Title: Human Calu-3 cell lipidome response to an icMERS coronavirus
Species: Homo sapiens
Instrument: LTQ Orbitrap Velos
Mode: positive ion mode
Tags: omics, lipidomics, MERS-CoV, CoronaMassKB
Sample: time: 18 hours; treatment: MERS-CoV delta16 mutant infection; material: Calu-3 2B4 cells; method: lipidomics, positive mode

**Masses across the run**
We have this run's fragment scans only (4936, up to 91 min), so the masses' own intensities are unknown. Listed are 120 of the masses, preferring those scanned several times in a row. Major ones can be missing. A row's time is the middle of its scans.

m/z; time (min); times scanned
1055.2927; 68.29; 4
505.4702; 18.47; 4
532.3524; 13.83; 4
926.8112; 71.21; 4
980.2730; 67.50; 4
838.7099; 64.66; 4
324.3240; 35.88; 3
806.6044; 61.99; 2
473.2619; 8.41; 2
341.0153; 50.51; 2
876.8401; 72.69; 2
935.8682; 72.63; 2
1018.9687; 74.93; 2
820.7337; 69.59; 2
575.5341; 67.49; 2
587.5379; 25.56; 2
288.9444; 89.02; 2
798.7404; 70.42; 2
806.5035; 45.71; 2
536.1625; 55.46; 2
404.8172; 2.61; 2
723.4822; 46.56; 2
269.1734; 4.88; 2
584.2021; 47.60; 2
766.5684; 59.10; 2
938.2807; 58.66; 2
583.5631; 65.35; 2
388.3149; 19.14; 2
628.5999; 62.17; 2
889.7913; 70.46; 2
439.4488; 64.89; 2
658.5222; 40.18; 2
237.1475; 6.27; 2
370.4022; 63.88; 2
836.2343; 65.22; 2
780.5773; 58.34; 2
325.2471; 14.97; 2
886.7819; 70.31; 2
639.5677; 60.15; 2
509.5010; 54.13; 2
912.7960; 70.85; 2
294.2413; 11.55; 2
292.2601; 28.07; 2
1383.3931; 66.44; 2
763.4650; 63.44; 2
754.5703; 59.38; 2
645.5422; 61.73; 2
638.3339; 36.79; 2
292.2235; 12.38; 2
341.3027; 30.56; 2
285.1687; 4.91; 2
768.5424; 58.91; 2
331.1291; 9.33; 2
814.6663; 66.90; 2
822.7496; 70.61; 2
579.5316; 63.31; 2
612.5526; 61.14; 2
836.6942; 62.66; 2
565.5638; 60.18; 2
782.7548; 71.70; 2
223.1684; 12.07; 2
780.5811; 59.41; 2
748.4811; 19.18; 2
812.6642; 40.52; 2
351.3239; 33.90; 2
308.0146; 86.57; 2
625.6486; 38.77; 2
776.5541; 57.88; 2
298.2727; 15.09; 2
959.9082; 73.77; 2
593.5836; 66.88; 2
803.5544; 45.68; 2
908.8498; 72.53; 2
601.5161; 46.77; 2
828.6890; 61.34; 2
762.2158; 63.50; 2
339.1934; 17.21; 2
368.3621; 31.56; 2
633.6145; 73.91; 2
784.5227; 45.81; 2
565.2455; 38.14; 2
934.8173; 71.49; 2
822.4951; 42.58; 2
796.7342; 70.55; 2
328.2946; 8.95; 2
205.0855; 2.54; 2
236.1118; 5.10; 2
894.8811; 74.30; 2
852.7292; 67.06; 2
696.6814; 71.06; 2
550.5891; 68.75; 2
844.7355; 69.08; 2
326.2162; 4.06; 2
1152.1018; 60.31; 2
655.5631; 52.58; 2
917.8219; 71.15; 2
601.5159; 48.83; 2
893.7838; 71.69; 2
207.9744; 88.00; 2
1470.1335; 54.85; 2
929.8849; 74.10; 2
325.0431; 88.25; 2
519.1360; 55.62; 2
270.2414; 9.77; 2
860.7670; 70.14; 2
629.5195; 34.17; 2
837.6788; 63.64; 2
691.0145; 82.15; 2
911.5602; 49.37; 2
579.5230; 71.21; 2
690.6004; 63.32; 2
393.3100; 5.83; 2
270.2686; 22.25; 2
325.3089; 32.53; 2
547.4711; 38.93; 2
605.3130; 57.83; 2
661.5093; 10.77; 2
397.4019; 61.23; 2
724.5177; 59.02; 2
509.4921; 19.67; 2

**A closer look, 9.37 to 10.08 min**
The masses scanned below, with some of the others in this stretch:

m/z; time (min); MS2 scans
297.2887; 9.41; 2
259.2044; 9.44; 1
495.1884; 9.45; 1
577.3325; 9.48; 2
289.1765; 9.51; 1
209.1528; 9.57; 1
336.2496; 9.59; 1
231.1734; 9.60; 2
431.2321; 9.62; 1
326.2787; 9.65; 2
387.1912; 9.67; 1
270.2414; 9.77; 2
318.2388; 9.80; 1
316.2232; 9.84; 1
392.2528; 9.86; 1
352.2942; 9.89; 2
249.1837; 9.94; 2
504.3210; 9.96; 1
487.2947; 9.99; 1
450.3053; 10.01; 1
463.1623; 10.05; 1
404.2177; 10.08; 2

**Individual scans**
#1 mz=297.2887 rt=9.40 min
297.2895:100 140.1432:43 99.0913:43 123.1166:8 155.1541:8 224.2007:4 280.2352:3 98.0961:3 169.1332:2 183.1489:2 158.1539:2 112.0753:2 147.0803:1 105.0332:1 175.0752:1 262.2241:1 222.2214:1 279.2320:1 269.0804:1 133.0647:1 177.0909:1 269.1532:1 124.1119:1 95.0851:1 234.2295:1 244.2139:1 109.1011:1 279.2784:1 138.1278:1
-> C18H37N2O+; most likely C18H36N2O as [M+H]+. No structure assigned.
Possible structures for C18H36N2O [M+H]+ (probability): 16% N-(2,2,6,6-tetramethylpiperidin-4-yl)nonanamide, CCCCCCCCC(=O)NC1CC(C)(C)NC(C)(C)C1 | 14% CC1(C)CC(OC2CC(C)(C)NC(C)(C)C2)CC(C)(C)N1 | 10% CC1(C)CCCC(C)(C)N1N1C(C)(C)CC(O)CC1(C)C | 60% none of these

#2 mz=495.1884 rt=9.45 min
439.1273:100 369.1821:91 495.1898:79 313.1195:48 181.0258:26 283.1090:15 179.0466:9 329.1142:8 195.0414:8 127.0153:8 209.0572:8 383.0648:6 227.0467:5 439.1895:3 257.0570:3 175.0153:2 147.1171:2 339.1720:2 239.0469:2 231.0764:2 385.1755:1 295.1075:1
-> Mass differences fit C4H8 to 439.1273. Candidate ion formulas, none certain: C21H37O9P2+, score 0.60. The first would be C21H36O9P2 as [M+H]+. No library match.

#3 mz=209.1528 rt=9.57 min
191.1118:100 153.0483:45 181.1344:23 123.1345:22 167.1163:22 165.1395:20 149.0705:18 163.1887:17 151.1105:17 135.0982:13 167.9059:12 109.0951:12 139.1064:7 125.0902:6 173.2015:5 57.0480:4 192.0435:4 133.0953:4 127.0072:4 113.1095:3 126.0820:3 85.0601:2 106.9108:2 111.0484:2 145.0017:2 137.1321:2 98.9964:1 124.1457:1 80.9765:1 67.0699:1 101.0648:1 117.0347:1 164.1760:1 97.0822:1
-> Composition C13H21O2+; not identified further. This scan alone may not settle the call. Some main peaks are unassigned, so the spectrum may be mixed.

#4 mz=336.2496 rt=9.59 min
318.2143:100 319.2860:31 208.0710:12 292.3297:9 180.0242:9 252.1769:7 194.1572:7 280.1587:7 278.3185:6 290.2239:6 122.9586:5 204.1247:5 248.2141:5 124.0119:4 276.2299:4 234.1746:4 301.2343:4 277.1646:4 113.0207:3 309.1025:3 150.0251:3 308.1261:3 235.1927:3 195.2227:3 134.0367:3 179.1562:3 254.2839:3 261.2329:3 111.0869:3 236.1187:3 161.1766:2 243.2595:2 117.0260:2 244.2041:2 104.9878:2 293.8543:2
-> Tentative composition C18H35NNaO3+. Another ion of the same compound would help confirm this.

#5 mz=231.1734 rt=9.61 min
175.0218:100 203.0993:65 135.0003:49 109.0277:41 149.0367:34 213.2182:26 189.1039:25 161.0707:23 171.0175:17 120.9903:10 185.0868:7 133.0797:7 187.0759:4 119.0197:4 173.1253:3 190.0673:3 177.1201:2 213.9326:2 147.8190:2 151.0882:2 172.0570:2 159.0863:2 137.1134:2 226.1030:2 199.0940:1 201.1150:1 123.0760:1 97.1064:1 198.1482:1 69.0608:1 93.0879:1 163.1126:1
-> Composition C16H23O+; not identified further. This scan alone may not settle the call. Some main peaks are unassigned, so the spectrum may be mixed.

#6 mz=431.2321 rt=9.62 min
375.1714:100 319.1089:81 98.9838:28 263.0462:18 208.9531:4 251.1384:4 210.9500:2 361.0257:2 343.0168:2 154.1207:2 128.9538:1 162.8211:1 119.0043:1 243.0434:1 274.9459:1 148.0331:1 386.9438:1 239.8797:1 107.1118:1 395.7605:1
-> Mass differences fit C4H8 to 375.1714. Candidate ion formulas, none certain: C25H36O4P+, score 0.28. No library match.

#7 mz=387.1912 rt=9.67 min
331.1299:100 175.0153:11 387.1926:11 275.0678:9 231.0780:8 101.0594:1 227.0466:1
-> Mass differences fit C4H8 to 331.1299. Candidate ion formulas, none certain: C19H32O6P+, score 0.56; C24H28NaO3+, score 0.09. The first would be C19H31O6P as [M+H]+. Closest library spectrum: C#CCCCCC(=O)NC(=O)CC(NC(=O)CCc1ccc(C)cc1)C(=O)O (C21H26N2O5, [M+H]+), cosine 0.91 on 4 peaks; too weak to name it.

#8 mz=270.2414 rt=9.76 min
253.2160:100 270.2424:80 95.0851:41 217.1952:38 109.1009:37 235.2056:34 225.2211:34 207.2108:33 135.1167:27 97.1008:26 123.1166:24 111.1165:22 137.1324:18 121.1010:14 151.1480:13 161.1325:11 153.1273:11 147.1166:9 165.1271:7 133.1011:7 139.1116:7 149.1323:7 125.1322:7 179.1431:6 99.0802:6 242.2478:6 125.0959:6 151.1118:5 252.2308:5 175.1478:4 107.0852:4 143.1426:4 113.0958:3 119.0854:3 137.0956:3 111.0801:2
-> Fragment formulas: 253.2160 C16H29O2+, 217.1952 C16H25+, 95.0851 C7H11+. Composition C16H32NO2+; not identified further.

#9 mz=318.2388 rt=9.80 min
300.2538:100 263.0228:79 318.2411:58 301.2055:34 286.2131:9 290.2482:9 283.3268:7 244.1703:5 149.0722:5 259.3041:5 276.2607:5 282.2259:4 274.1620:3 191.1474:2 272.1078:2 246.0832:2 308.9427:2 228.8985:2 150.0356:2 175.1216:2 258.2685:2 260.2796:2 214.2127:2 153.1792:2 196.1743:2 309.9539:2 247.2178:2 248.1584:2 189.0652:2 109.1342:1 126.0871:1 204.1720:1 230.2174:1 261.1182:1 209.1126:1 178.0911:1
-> Composition C18H33NNaO2+; not identified further. Another ion of the same compound would help confirm this. Some main peaks are unassigned, so the spectrum may be mixed.

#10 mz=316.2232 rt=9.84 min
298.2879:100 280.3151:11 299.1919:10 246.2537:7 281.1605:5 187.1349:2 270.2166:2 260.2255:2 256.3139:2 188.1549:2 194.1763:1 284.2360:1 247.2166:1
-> Composition C18H31NNaO2+; not identified further. Another ion of the same compound would help confirm this. Some main peaks are unassigned, so the spectrum may be mixed.

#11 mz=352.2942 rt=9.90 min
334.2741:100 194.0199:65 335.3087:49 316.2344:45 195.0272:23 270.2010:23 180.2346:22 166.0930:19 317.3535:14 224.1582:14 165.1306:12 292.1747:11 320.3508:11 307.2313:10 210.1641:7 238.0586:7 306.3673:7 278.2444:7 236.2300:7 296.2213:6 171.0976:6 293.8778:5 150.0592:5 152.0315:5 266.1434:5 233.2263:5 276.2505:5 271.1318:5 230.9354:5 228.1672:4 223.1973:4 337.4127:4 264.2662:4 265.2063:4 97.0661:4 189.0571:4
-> Composition C20H38N3O2+; not identified further. This scan alone may not settle the call. Some main peaks are unassigned, so the spectrum may be mixed.

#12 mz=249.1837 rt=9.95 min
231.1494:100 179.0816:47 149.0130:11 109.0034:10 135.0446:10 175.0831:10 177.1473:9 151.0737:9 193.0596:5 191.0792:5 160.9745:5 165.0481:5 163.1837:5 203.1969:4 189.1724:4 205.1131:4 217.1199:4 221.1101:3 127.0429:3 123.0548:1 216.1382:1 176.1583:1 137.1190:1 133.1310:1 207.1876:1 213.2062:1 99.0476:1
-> Composition C16H25O2+; not identified further. This scan alone may not settle the call. Some main peaks are unassigned, so the spectrum may be mixed.

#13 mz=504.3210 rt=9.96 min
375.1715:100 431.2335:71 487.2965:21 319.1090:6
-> Mass differences fit NH3 to 487.2965. Tentative composition C29H47NO4P+.
Possible structures for C29H43O4P [M+NH4]+ (probability): 47% CC(C)(C)c1cc2c(c(C(C)(C)C)c1)OP(=O)(O)Oc1c(cc(C(C)(C)C)cc1C(C)(C)C)C2 | 53% none of these

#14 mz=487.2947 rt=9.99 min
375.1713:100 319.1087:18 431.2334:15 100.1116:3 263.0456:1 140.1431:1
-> Mass differences fit C4H8 to 431.2334. Tentatively CC(C)(C)c1cc2c(c(C(C)(C)C)c1)OP(=O)(O)Oc1c(cc(C(C)(C)C)cc1C(C)(C)C)C2 (C29H43O4P, [M+H]+). Class: Organic phosphoric acids and derivatives.
Possible structures for C29H43O4P [M+H]+ (probability): 53% CC(C)(C)c1cc2c(c(C(C)(C)C)c1)OP(=O)(O)Oc1c(cc(C(C)(C)C)cc1C(C)(C)C)C2 | 4% CC(C)(C)c1ccc2c(C(C)(C)C)c1Cc1c(C(C)(C)C)ccc(c1C(C)(C)C)OP(=O)(O)O2 | 4% COP1(=O)Oc2c(cc(C(C)(C)C)cc2C(C)(C)C)-c2cc(C(C)(C)C)cc(C(C)(C)C)c2O1 | 4% CC(C)(C)c1cc2c(c(C(C)(C)C)c1)Cc1c(cc(C(C)(C)C)cc1C(C)(C)C)OP(=O)(O)O2 | 35% none of these

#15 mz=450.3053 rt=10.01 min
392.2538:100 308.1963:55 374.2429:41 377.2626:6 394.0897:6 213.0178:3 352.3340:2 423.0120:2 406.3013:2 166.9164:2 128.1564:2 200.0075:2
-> Formula: undetermined. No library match.

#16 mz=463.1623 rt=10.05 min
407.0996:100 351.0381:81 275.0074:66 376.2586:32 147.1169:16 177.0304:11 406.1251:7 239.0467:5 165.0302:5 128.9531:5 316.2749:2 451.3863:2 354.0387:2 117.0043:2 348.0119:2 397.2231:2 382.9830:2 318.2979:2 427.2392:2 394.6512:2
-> Small ions: 147.1169 C11H15+. Formula: undetermined. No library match.

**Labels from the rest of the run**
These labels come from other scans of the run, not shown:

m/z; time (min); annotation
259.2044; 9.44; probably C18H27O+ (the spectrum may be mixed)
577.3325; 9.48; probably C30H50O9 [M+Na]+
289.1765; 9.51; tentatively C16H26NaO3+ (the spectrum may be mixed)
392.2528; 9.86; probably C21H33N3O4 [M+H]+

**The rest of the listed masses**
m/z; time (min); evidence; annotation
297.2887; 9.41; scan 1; probably C18H36N2O [M+H]+
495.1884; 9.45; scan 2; unlabelled
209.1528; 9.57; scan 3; probably C13H21O2+ (the spectrum may be mixed)
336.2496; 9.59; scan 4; tentatively C18H35NNaO3+
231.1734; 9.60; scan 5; probably C16H23O+ (the spectrum may be mixed)
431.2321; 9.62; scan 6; unlabelled
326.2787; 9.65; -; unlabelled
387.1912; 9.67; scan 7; unlabelled
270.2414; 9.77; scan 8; C16H32NO2+
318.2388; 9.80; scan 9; probably C18H33NNaO2+ (the spectrum may be mixed)
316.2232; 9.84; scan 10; probably C18H31NNaO2+ (the spectrum may be mixed)
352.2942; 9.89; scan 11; probably C20H38N3O2+ (the spectrum may be mixed)
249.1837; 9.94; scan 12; probably C16H25O2+ (the spectrum may be mixed)
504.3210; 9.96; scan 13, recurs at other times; tentatively C29H47NO4P+ (perhaps background, or a peak's tail)
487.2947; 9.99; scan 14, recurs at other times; tentatively CC(C)(C)c1cc2c(c(C(C)(C)C)c1)OP(=O)(O)Oc1c(cc(C(C)(C)C)cc1C(C)(C)C)C2, C29H43O4P [M+H]+, usually a lab contaminant (perhaps background, or a peak's tail)
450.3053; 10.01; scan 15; unlabelled
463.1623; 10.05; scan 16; unlabelled
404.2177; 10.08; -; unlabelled